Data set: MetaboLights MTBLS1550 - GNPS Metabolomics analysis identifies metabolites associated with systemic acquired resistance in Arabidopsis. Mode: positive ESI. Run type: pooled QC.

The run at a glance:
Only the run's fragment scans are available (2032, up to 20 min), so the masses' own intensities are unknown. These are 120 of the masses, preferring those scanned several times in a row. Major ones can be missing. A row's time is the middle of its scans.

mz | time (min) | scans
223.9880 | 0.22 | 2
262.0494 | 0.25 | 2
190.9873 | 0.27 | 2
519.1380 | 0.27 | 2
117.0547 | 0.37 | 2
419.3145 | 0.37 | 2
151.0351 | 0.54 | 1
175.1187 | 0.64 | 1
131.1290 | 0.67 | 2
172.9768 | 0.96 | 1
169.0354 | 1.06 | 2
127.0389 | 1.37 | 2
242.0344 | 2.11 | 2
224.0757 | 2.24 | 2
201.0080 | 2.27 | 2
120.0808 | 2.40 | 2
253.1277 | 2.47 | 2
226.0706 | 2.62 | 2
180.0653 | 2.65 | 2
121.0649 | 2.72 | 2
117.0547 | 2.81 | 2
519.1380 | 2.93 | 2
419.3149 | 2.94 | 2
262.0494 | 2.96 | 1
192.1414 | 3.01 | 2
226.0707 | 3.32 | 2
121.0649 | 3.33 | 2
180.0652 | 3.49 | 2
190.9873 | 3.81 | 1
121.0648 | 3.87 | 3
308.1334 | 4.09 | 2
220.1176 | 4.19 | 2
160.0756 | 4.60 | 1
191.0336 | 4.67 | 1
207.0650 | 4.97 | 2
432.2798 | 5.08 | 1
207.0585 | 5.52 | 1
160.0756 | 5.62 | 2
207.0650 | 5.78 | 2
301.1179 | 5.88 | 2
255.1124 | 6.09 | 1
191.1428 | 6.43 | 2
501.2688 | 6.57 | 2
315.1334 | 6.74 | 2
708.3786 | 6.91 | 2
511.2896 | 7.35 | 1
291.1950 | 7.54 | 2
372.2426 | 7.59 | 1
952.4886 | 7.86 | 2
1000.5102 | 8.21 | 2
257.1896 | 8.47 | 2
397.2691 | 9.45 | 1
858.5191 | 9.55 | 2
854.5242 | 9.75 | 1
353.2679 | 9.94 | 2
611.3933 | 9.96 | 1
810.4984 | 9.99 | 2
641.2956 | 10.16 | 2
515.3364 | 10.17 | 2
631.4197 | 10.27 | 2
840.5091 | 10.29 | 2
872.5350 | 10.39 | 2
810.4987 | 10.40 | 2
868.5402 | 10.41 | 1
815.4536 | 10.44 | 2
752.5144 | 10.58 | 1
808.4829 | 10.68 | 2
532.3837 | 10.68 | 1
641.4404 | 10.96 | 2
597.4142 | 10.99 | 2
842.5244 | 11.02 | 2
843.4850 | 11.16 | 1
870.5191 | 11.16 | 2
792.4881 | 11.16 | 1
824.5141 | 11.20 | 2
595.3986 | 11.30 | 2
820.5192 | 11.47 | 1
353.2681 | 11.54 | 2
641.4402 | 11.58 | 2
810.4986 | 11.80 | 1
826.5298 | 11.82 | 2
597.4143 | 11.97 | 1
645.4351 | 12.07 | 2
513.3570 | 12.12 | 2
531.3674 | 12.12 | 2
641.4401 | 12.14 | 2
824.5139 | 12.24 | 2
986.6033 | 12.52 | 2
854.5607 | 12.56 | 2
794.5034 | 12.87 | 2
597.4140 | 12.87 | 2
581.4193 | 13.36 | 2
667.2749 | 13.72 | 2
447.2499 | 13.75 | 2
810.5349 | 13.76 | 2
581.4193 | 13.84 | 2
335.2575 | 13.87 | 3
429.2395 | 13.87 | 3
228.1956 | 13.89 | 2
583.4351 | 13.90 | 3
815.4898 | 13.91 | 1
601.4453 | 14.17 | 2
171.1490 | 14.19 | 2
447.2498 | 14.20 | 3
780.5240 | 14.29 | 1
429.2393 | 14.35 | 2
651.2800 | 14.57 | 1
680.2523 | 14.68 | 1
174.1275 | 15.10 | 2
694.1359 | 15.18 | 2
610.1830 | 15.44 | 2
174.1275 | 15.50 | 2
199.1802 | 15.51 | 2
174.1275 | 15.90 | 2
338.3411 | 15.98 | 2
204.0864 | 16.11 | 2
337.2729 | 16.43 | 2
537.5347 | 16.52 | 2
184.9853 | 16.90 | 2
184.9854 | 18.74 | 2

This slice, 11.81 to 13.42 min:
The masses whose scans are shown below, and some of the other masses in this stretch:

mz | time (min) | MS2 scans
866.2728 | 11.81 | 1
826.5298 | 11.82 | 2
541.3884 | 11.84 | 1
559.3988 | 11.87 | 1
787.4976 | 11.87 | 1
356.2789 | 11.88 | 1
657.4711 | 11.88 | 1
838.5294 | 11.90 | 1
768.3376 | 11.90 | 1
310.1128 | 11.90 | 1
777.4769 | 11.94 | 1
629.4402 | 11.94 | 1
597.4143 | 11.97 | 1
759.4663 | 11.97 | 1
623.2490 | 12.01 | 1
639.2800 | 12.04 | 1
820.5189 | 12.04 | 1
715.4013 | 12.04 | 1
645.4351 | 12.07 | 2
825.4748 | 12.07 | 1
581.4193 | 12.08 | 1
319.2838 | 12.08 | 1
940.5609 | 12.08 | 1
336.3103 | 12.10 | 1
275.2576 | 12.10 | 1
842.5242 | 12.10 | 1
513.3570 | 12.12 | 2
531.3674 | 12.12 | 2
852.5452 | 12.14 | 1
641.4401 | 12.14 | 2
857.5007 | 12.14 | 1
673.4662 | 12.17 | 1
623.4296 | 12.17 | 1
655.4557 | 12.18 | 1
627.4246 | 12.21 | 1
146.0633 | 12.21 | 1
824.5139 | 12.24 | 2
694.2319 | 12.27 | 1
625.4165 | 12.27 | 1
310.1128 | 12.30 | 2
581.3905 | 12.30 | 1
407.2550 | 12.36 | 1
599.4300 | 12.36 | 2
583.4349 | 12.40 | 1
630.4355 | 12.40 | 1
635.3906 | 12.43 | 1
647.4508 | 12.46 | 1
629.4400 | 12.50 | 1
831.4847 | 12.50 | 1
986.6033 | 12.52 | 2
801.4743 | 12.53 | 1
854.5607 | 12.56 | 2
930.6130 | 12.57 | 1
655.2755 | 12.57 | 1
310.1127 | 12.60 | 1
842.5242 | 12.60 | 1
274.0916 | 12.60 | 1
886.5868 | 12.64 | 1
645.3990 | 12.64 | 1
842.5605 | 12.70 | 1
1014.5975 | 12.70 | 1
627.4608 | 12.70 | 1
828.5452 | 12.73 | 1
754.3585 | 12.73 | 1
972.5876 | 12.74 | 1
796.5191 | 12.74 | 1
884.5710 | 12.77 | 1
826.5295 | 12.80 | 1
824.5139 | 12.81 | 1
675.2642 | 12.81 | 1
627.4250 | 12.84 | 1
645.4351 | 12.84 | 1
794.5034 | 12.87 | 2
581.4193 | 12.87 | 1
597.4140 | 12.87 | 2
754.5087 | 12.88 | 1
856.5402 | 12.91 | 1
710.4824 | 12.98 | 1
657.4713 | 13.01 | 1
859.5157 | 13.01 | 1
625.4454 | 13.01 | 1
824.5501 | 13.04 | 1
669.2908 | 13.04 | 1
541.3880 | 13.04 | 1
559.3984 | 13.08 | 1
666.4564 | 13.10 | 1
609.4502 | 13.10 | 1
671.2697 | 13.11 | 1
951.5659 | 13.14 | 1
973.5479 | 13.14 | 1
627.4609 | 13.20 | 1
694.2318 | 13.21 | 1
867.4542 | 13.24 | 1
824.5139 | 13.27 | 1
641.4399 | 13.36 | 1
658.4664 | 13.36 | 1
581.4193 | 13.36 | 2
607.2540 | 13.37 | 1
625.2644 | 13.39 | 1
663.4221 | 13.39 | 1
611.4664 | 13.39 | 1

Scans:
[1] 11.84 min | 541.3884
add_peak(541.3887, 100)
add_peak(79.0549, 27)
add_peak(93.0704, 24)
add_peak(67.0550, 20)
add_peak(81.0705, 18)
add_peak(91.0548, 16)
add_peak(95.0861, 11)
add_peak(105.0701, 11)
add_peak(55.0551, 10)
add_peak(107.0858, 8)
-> Peaks explained: 93.0704 C7H9+, 79.0549 C6H7+, 67.0550 C5H7+. Tentative composition C34H53O5+.

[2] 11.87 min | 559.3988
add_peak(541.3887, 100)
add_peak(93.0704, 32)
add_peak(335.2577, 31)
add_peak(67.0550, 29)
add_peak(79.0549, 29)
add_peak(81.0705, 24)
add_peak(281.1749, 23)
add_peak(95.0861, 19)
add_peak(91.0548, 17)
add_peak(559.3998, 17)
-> Tentative composition C34H55O6+. Confidence 0.81.

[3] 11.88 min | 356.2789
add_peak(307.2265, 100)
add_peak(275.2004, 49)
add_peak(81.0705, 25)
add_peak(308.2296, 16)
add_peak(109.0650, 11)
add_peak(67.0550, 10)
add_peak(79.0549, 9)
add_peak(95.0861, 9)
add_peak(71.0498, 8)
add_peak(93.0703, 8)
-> Assigned product ions: 307.2265 C19H31O3+, 275.2004 C18H27O2+, 109.0650 C7H9O+, 81.0705 C6H9+, 79.0549 C6H7+, 67.0550 C5H7+. Ion formula C20H38NO4+; adduct and structure open. Confidence 0.93.

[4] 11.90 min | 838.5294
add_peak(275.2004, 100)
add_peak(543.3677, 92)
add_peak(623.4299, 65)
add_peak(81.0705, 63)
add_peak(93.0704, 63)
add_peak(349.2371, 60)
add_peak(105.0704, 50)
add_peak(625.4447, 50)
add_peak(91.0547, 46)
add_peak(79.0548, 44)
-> Assigned ions: 543.3677 C33H51O6+, 349.2371 C21H33O4+, 275.2004 C18H27O2+, 105.0704 C8H9+, 93.0704 C7H9+, 81.0705 C6H9+. Tentative composition C45H76NO13+. Confidence 0.63.

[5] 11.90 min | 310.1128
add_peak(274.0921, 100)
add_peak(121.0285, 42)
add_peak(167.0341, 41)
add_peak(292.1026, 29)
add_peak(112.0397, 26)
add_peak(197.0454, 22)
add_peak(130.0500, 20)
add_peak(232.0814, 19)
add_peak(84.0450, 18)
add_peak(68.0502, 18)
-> Neutral formula C11H19NO9 ([M+H]+); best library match N-acetylneuraminate, SMILES CC(=O)NC1C(O)CC(O)(C(=O)O)OC1C(O)C(O)CO. Alternative with the same formula: Aceneuramic acid (CC(=O)NC(C(O)CC(=O)C(=O)O)C(O)C(O)C(O)CO).

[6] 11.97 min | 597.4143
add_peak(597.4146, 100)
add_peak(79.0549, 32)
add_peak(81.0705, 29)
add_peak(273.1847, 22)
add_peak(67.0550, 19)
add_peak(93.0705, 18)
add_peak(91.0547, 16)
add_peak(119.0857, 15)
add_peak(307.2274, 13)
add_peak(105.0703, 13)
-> Tentative composition C37H57O6+. Confidence 0.81.

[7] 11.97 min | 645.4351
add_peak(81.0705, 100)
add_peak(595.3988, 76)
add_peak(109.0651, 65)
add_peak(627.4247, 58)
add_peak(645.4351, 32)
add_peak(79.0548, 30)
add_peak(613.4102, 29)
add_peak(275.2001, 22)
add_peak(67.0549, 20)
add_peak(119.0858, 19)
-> Tentative composition C38H61O8+. Confidence 0.78.

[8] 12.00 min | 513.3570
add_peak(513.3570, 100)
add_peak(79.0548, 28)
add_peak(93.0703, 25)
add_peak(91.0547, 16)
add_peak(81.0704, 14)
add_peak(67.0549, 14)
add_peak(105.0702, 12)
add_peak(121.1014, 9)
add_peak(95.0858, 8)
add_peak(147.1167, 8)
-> Fragments: 93.0703 C7H9+, 91.0547 C7H7+, 81.0704 C6H9+, 79.0548 C6H7+. Ion formula C32H49O5+; adduct and structure open. Confidence 0.99.

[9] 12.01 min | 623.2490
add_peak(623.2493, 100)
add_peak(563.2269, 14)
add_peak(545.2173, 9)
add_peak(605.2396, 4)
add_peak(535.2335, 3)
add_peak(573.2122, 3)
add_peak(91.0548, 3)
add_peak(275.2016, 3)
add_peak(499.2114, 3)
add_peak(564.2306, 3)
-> Ranked ion formulas (unconfirmed): C34H39O11+, score 0.83. Top candidate: [M+H]+ of C34H38O11. Mass differences fit H2O to 605.2396. Small ions: 91.0548 C7H7+. Often a marker: 91.0548 (benzyl or tropylium); isomers are possible.

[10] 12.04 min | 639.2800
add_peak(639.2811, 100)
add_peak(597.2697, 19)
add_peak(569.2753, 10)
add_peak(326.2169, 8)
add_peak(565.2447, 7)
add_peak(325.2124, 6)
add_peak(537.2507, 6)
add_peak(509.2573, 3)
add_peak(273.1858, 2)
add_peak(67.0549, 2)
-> Tentative composition C36H39N4O7+. This spectrum alone may not be enough to confirm it. Confidence 0.64.

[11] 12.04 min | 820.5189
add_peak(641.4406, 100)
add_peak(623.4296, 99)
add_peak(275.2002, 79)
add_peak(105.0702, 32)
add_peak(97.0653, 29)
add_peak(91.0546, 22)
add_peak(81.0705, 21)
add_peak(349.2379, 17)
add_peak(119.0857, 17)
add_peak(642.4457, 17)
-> Tentatively arabidopside B, CCC=CCC1C(=O)C=CC1CCCCCCCC(=O)OCC(COC1OC(CO)C(O)C(O)C1O)OC(=O)CCCCCCCC1C=CC(=O)C1CC=CCC or a related isomer (C45H70O12, [M+NH4]+). Confidence 0.52.
Ranked candidates for C45H70O12 [M+NH4]+:
  arabidopside B, CCC=CCC1C(=O)C=CC1CCCCCCCC(=O)OCC(COC1OC(CO)C(O)C(O)C1O)OC(=O)CCCCCCCC1C=CC(=O)C1CC=CCC, p=0.43
  none of these, p=0.57

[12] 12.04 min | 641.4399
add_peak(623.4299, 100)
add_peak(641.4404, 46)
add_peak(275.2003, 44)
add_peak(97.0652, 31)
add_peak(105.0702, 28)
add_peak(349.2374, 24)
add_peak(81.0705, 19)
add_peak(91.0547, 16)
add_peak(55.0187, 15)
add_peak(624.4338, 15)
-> Fragments: 623.4299 C39H59O6+, 349.2374 C21H33O4+, 275.2003 C18H27O2+, 105.0702 C8H9+, 97.0652 C6H9O+, 81.0705 C6H9+. Tentative composition C39H61O7+. Confidence 0.72.

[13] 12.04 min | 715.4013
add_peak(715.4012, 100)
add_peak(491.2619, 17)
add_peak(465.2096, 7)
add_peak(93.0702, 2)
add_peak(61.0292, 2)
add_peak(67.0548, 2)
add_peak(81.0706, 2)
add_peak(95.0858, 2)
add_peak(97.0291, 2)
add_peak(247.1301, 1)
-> Peaks explained: 491.2619 C25H40NaO8+, 465.2096 C22H34NaO9+, 93.0702 C7H9+. Ion C38H60NaO11+, likely [M+Na]+ of C38H60O11; structure open. Confidence 0.86.

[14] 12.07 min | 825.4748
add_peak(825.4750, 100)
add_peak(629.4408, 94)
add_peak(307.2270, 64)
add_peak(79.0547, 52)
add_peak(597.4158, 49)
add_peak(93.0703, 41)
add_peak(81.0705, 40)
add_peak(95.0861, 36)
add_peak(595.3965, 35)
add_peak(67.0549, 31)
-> Appears at about the same time as scan 11, and the two masses fit one molecule, C45H70O12, as [M+NH4]+ there and [M+Na]+ here. Tentatively arabidopside B, CCC=CCC1C(=O)C=CC1CCCCCCCC(=O)OCC(COC1OC(CO)C(O)C(O)C1O)OC(=O)CCCCCCCC1C=CC(=O)C1CC=CCC or a related isomer (C45H70O12, [M+Na]+). This ion alone may not settle the call. Confidence 0.66.

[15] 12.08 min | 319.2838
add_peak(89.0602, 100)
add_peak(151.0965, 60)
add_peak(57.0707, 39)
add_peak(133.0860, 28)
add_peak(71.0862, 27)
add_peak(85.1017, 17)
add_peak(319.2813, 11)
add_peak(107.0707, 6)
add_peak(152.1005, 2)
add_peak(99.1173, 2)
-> [M+H]+ of Triethylene Glycol Monododecyl Ether (C18H38O4); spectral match. CCCCCCCCCCCCOCCOCCOCCO Chain isomers are possible.

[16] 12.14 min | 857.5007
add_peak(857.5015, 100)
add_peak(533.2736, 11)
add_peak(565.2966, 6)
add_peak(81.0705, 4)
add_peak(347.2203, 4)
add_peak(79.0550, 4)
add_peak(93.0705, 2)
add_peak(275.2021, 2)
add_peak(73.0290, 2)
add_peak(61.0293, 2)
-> Small ions: 93.0705 C7H9+, 81.0705 C6H9+, 73.0290 C3H5O2+.

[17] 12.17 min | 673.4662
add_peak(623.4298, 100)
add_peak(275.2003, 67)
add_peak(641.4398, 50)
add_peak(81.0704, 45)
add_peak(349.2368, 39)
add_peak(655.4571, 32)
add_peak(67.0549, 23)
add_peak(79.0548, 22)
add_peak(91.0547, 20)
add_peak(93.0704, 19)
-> Ion formula C40H65O8+; adduct and structure open. Confidence 0.96.

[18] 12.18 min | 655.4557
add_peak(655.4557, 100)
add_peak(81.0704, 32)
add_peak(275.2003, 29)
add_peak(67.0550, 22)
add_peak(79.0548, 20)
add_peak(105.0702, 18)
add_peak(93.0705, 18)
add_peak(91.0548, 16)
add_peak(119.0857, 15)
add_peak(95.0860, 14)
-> Ion formula C40H63O7+; adduct and structure open. This ion alone may not settle the call. Confidence 0.94.

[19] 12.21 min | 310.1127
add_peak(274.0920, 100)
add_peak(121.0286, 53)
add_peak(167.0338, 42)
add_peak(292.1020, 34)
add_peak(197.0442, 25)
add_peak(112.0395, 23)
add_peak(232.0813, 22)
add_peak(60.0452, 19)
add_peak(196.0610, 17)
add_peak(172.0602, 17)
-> C11H19NO9, seen as [M+H]+. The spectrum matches N-acetylneuraminate, CC(=O)NC1C(O)CC(O)(C(=O)O)OC1C(O)C(O)CO (MSI level 2). Alternative with the same formula: Aceneuramic acid (CC(=O)NC(C(O)CC(=O)C(=O)O)C(O)C(O)C(O)CO).

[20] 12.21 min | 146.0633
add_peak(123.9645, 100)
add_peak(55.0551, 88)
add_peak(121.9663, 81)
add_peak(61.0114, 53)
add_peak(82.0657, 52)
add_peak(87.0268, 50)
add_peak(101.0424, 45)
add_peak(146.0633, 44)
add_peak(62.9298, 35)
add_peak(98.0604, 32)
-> Ion formula C6H12NOS+; adduct and structure open. Confidence 0.95.

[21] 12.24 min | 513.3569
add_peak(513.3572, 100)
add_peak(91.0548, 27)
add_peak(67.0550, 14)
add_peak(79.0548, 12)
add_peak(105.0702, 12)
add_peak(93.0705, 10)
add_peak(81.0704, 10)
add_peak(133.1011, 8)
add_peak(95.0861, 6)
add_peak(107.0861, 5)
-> Fragment formulas: 91.0548 C7H7+, 79.0548 C6H7+, 67.0550 C5H7+. Ion formula C32H49O5+; adduct and structure open. Confidence 0.99.

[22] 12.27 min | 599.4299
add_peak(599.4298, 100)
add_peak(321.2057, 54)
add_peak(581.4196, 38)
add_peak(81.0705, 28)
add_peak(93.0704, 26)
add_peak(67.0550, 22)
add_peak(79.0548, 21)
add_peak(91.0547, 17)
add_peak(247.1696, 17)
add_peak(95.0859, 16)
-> Assigned ions: 581.4196 C37H57O5+, 321.2057 C19H29O4+. Ion formula C37H59O6+; adduct and structure open. Confidence 0.97.

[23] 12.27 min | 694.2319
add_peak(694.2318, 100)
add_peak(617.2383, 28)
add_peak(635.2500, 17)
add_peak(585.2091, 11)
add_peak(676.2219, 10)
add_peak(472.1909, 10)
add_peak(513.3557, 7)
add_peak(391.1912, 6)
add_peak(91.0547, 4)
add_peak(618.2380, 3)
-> Small ions: 91.0547 C7H7+.

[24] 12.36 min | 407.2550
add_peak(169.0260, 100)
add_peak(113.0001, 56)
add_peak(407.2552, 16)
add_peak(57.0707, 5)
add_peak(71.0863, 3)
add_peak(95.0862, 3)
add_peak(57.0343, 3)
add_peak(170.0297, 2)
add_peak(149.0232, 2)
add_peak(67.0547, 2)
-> Fragment formulas: 169.0260 C4H10O5P+, 113.0001 CH6O4P+, 57.0707 C4H9+. Ion C20H40O6P+, likely [M+H]+ of C20H39O6P; structure open. Confidence 0.81. Class: Glycerophospholipids.
Ranked candidates:
  CCCCCCCCCCCCCCCC(=O)OCC1COP(=O)(OC)O1 as [M+H]+ (in silico), p=0.16
  CCCCCCCCCCCCCCCC(=O)OCC(O)COP(=O)(O)OC as [M+H-H2O]+, p=0.09
  none of these, p=0.75

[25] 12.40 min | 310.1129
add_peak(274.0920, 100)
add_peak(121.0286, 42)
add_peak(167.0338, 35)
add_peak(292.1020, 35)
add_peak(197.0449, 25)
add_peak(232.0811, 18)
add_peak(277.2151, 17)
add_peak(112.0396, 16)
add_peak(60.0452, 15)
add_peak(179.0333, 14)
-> C11H19NO9, seen as [M+H]+. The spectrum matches N-acetylneuraminate, OCC(O)C(O)C1OC(O)(C(=O)O)CC(O)C1NC(C)=O (MSI level 2). Alternative with the same formula: Aceneuramic acid (CC(=O)NC(C(O)CC(=O)C(=O)O)C(O)C(O)C(O)CO).

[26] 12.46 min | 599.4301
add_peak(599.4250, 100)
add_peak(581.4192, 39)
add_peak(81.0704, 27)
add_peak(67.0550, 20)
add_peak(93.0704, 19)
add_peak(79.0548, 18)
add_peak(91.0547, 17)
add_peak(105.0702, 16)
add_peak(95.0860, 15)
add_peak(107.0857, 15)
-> Small ions: 105.0702 C8H9+, 93.0704 C7H9+, 91.0547 C7H7+, 81.0704 C6H9+, 79.0548 C6H7+. Often a marker: 91.0547 (benzyl or tropylium); isomers are possible.

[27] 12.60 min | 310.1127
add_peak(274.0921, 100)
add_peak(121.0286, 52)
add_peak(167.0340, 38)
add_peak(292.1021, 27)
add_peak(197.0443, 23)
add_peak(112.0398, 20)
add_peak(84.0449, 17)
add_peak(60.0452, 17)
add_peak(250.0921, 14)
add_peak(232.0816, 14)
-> The precursor loses H4O2 (two waters) to 274.0921. Putatively N-acetylneuraminate (C11H19NO9, [M+H]+): CC(=O)NC1C(O)CC(O)(C(=O)O)OC1C(O)C(O)CO The spectrum does not separate it from Aceneuramic acid (CC(=O)NC(C(O)CC(=O)C(=O)O)C(O)C(O)C(O)CO).

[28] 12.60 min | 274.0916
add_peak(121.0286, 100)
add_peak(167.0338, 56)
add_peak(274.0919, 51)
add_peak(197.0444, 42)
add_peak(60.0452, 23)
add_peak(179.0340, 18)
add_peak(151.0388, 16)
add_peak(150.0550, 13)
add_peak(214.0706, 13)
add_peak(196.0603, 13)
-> Assigned product ions: 197.0444 C9H9O5+, 179.0340 C9H7O4+, 167.0338 C8H7O4+, 151.0388 C8H7O3+, 121.0286 C7H5O2+, 60.0452 C2H6NO+. Ion formula C11H16NO7+; adduct and structure open. Confidence 1.00. Class: Organooxygen compounds.

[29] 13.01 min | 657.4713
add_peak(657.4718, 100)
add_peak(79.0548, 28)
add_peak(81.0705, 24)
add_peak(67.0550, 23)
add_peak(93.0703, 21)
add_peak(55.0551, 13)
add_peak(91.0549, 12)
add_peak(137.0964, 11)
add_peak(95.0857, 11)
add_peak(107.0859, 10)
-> Small ions: 137.0964 C9H13O+, 93.0703 C7H9+, 91.0549 C7H7+, 81.0705 C6H9+, 79.0548 C6H7+. Often a marker: 91.0549 (benzyl or tropylium); isomers are possible.

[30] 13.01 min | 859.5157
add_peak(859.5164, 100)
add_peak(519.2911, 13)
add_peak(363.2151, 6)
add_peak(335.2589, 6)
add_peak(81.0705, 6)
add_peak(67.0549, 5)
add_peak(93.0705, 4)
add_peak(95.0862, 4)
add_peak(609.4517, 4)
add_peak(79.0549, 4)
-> Small ions: 95.0862 C7H11+, 93.0705 C7H9+, 81.0705 C6H9+, 79.0549 C6H7+, 67.0549 C5H7+.

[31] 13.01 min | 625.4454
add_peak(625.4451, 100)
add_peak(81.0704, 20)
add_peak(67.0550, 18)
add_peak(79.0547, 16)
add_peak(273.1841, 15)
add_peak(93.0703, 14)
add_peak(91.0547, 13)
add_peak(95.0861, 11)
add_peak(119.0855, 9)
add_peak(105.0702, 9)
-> Fragments: 81.0704 C6H9+, 79.0547 C6H7+, 67.0550 C5H7+. Tentative composition C39H61O6+. Confidence 0.56.

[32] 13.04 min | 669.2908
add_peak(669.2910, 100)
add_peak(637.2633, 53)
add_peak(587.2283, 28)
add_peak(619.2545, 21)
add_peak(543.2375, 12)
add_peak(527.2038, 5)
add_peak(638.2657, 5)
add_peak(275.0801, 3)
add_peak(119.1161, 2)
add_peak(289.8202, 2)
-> Assigned ions: 619.2545 C36H35N4O6+, 587.2283 C35H31N4O5+. Tentative composition C37H41N4O8+. Confidence 0.64.

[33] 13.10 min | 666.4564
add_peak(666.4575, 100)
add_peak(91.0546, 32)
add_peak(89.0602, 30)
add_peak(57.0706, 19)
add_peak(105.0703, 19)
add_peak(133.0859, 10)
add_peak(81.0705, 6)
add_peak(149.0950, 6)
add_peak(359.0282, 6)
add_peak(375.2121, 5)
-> Small ions: 133.0859 C6H13O3+, 105.0703 C8H9+, 91.0546 C7H7+, 89.0602 C4H9O2+, 81.0705 C6H9+. Often a marker: 133.0859 (polyethylene glycol unit), 91.0546 (benzyl or tropylium), 89.0602 (polyethylene glycol unit); isomers are possible.

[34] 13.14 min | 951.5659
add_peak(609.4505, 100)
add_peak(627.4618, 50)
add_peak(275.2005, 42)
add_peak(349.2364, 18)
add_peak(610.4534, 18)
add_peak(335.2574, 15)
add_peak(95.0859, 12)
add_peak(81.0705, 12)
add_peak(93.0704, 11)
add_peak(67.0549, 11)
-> Mass differences fit C12H20O10 to 627.4618. Small ions: 95.0859 C7H11+, 93.0704 C7H9+, 81.0705 C6H9+, 67.0549 C5H7+.

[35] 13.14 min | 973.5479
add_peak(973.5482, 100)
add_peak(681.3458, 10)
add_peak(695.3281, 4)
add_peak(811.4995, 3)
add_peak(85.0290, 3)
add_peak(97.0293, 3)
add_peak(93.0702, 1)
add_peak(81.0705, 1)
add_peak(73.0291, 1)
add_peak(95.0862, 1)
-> Mass differences fit C6H10O5 to 811.4995. Small ions: 95.0862 C7H11+, 93.0702 C7H9+, 85.0290 C4H5O2+, 81.0705 C6H9+, 73.0291 C3H5O2+.

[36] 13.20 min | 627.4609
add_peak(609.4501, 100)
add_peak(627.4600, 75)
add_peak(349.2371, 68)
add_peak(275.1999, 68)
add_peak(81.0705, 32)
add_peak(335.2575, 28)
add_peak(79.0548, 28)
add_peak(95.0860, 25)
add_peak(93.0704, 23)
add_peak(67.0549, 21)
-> Fragments: 349.2371 C21H33O4+, 81.0705 C6H9+. Tentative composition C39H63O6+. Confidence 0.76.

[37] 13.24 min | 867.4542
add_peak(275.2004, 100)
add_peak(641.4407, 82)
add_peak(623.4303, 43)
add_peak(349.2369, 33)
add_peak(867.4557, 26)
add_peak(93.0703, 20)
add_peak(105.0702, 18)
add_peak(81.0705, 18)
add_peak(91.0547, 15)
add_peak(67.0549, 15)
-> Small ions: 105.0702 C8H9+, 93.0703 C7H9+, 91.0547 C7H7+, 81.0705 C6H9+, 67.0549 C5H7+. Often a marker: 91.0547 (benzyl or tropylium); isomers are possible.

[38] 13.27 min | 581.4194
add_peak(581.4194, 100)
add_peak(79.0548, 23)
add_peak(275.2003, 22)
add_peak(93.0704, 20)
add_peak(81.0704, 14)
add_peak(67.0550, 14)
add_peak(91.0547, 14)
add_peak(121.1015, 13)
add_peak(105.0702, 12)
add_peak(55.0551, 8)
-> Ranked ion formulas (unconfirmed): C37H57O5+, score 0.84. Small ions: 121.1015 C9H13+, 93.0704 C7H9+, 91.0547 C7H7+, 81.0704 C6H9+, 79.0548 C6H7+. Often a marker: 91.0547 (benzyl or tropylium); isomers are possible.

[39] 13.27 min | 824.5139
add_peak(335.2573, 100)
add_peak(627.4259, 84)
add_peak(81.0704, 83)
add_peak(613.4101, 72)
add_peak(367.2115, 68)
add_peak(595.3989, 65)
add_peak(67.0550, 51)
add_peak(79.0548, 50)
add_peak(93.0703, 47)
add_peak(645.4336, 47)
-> Small ions: 93.0703 C7H9+, 81.0704 C6H9+, 79.0548 C6H7+.

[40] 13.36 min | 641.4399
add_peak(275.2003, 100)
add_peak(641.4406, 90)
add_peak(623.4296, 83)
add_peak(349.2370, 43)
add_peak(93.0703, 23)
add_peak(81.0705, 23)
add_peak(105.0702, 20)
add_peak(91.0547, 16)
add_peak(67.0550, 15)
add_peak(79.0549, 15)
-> Assigned product ions: 349.2370 C21H33O4+, 275.2003 C18H27O2+, 105.0702 C8H9+, 93.0703 C7H9+, 91.0547 C7H7+, 81.0705 C6H9+. Tentative composition C39H61O7+. Confidence 0.72.
Ranked candidates for C39H60O7 [M+H]+:
  CCC=CCC1C(=O)C=CC1CCCCCCCC(=O)OCC(CO)OC(=O)CCCCCCCC1C=CC(=O)C1CC=CCC (in silico), p=0.13
  CCC=CCC1C(=O)C=CC1CCCCCCCC(=O)OCC(O)COC(=O)CCCCCCCC1C=CC(=O)C1CC=CCC (in silico), p=0.04
  none of these, p=0.83

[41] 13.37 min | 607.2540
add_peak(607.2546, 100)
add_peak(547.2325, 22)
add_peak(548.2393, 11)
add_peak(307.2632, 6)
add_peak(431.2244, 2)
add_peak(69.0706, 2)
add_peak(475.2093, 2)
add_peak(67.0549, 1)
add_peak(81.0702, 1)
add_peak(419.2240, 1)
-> Tentative composition C35H35N4O6+. This ion alone may not settle the call.

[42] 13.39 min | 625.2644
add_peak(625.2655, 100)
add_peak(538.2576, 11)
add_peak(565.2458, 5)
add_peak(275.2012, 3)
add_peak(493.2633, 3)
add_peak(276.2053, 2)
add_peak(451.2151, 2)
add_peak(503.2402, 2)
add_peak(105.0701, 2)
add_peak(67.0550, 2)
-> Tentative composition C35H37N4O7+. This scan alone may not settle the call. Confidence 0.73.

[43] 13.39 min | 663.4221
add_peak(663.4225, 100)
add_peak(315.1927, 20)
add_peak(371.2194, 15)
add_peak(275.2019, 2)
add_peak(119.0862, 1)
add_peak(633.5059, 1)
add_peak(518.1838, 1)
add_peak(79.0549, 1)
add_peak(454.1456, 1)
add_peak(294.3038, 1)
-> Ion C39H60NaO7+, likely [M+Na]+ of C39H60O7; structure open. Confidence 0.78.
Ranked candidates for C39H60O7 [M+Na]+:
  CCC=CCC1C(=O)C=CC1CCCCCCCC(=O)OCC(CO)OC(=O)CCCCCCCC1C=CC(=O)C1CC=CCC (in silico), p=0.13
  none of these, p=0.87

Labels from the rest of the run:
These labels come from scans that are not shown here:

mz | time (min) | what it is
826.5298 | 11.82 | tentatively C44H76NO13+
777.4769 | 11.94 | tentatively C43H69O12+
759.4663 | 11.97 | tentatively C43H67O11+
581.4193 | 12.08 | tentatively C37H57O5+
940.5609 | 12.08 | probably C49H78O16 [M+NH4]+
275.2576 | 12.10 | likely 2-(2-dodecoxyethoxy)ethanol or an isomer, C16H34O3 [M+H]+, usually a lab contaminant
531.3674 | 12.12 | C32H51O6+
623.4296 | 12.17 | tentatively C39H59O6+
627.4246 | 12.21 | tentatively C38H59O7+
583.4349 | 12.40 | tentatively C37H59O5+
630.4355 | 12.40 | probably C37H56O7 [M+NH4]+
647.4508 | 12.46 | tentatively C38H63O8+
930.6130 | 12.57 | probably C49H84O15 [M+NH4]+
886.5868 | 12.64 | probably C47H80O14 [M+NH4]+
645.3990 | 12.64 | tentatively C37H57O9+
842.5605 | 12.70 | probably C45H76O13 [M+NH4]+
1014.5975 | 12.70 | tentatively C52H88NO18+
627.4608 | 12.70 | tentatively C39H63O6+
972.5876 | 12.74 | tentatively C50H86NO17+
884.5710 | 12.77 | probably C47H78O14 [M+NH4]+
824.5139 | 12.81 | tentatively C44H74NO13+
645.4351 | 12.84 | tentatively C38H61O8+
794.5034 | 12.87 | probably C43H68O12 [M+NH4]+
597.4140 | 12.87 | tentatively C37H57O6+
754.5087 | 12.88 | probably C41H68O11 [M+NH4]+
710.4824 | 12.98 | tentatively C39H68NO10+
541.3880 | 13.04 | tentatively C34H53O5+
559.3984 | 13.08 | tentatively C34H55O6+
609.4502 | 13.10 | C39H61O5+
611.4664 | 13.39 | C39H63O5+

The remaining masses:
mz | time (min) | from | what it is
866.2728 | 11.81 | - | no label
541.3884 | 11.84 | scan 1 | tentatively C34H53O5+
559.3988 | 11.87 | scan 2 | tentatively C34H55O6+
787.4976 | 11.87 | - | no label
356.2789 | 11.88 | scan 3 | C20H38NO4+
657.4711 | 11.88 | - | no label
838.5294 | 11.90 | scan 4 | tentatively C45H76NO13+
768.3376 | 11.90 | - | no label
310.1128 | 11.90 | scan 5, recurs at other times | putatively N-acetylneuraminate or an isomer, C11H19NO9 [M+H]+ (perhaps background, or a peak's tail)
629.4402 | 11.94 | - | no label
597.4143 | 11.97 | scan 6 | tentatively C37H57O6+
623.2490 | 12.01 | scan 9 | no label
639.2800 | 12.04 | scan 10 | tentatively C36H39N4O7+
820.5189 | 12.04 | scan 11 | tentatively arabidopside B or an isomer, C45H70O12 [M+NH4]+
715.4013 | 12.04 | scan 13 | probably C38H60O11 [M+Na]+
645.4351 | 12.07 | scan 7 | tentatively C38H61O8+
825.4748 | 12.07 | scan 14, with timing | probably [M+Na]+ of the molecule that gives 820.5189 (tentatively arabidopside B or an isomer)
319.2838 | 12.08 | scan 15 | putatively Triethylene Glycol Monododecyl Ether or an isomer, C18H38O4 [M+H]+, usually a lab contaminant
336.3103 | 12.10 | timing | probably [M+NH4]+ of the molecule that gives 319.2838 (putatively Triethylene Glycol Monododecyl Ether or an isomer), usually a lab contaminant
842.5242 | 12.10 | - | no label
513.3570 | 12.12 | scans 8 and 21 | C32H49O5+
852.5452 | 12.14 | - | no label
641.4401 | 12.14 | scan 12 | tentatively C39H61O7+
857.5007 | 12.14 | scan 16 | no label
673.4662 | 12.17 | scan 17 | C40H65O8+
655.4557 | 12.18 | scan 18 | probably C40H63O7+
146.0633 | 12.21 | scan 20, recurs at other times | C6H12NOS+ (perhaps background, or a peak's tail)
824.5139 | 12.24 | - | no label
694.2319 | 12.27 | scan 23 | no label
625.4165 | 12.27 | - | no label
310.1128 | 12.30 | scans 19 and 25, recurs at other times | putatively N-acetylneuraminate or an isomer, C11H19NO9 [M+H]+ (perhaps background, or a peak's tail)
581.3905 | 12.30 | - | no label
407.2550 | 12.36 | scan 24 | probably C20H39O6P [M+H]+
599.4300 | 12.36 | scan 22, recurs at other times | C37H59O6+ (perhaps background, or a peak's tail)
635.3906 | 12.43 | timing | probably [M+Na]+ of the molecule that gives 630.4355 (C37H56O7)
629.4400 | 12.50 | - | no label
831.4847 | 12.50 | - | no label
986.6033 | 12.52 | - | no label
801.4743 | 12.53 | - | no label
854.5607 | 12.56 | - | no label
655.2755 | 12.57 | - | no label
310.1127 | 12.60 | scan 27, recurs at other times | putatively N-acetylneuraminate or an isomer, C11H19NO9 [M+H]+ (perhaps background, or a peak's tail)
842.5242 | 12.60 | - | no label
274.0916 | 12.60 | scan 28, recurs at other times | C11H16NO7+ (perhaps background, or a peak's tail)
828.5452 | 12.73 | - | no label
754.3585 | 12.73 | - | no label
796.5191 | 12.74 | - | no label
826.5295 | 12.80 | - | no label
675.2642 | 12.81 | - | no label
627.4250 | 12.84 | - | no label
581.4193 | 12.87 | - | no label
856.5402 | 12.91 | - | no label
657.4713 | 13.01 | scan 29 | no label
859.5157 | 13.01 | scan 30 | no label
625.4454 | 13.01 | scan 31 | tentatively C39H61O6+
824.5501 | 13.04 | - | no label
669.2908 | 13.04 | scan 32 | tentatively C37H41N4O8+
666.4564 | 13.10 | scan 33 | no label
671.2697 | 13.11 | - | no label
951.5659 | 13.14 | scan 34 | no label
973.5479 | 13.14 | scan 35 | no label
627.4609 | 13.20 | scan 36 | tentatively C39H63O6+
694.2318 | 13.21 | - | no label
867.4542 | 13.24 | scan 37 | no label
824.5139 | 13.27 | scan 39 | no label
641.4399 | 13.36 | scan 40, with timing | probably [M+H]+ of the molecule that gives 663.4221 (C39H60O7)
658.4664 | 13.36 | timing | probably [M+NH4]+ of the molecule that gives 663.4221 (C39H60O7)
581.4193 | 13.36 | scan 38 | no label
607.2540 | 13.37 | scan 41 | tentatively C35H35N4O6+
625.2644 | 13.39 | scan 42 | tentatively C35H37N4O7+
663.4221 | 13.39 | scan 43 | probably C39H60O7 [M+Na]+

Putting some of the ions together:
- At 12.04 min, 2 masses probably come from one molecule, tentatively arabidopside B or an isomer (C45H70O12): 820.5189 [M+NH4]+ and 825.4748 [M+Na]+.
- At 12.08 min, 2 masses probably come from one molecule, putatively Triethylene Glycol Monododecyl Ether or an isomer (C18H38O4), usually a lab contaminant: 319.2838 [M+H]+ and 336.3103 [M+NH4]+.
- At 12.40 min, 2 masses probably come from one molecule, C37H56O7: 630.4355 [M+NH4]+ and 635.3906 [M+Na]+.
- At 13.39 min, 3 masses probably come from one molecule, C39H60O7: 663.4221 [M+Na]+, 641.4399 [M+H]+ and 658.4664 [M+NH4]+.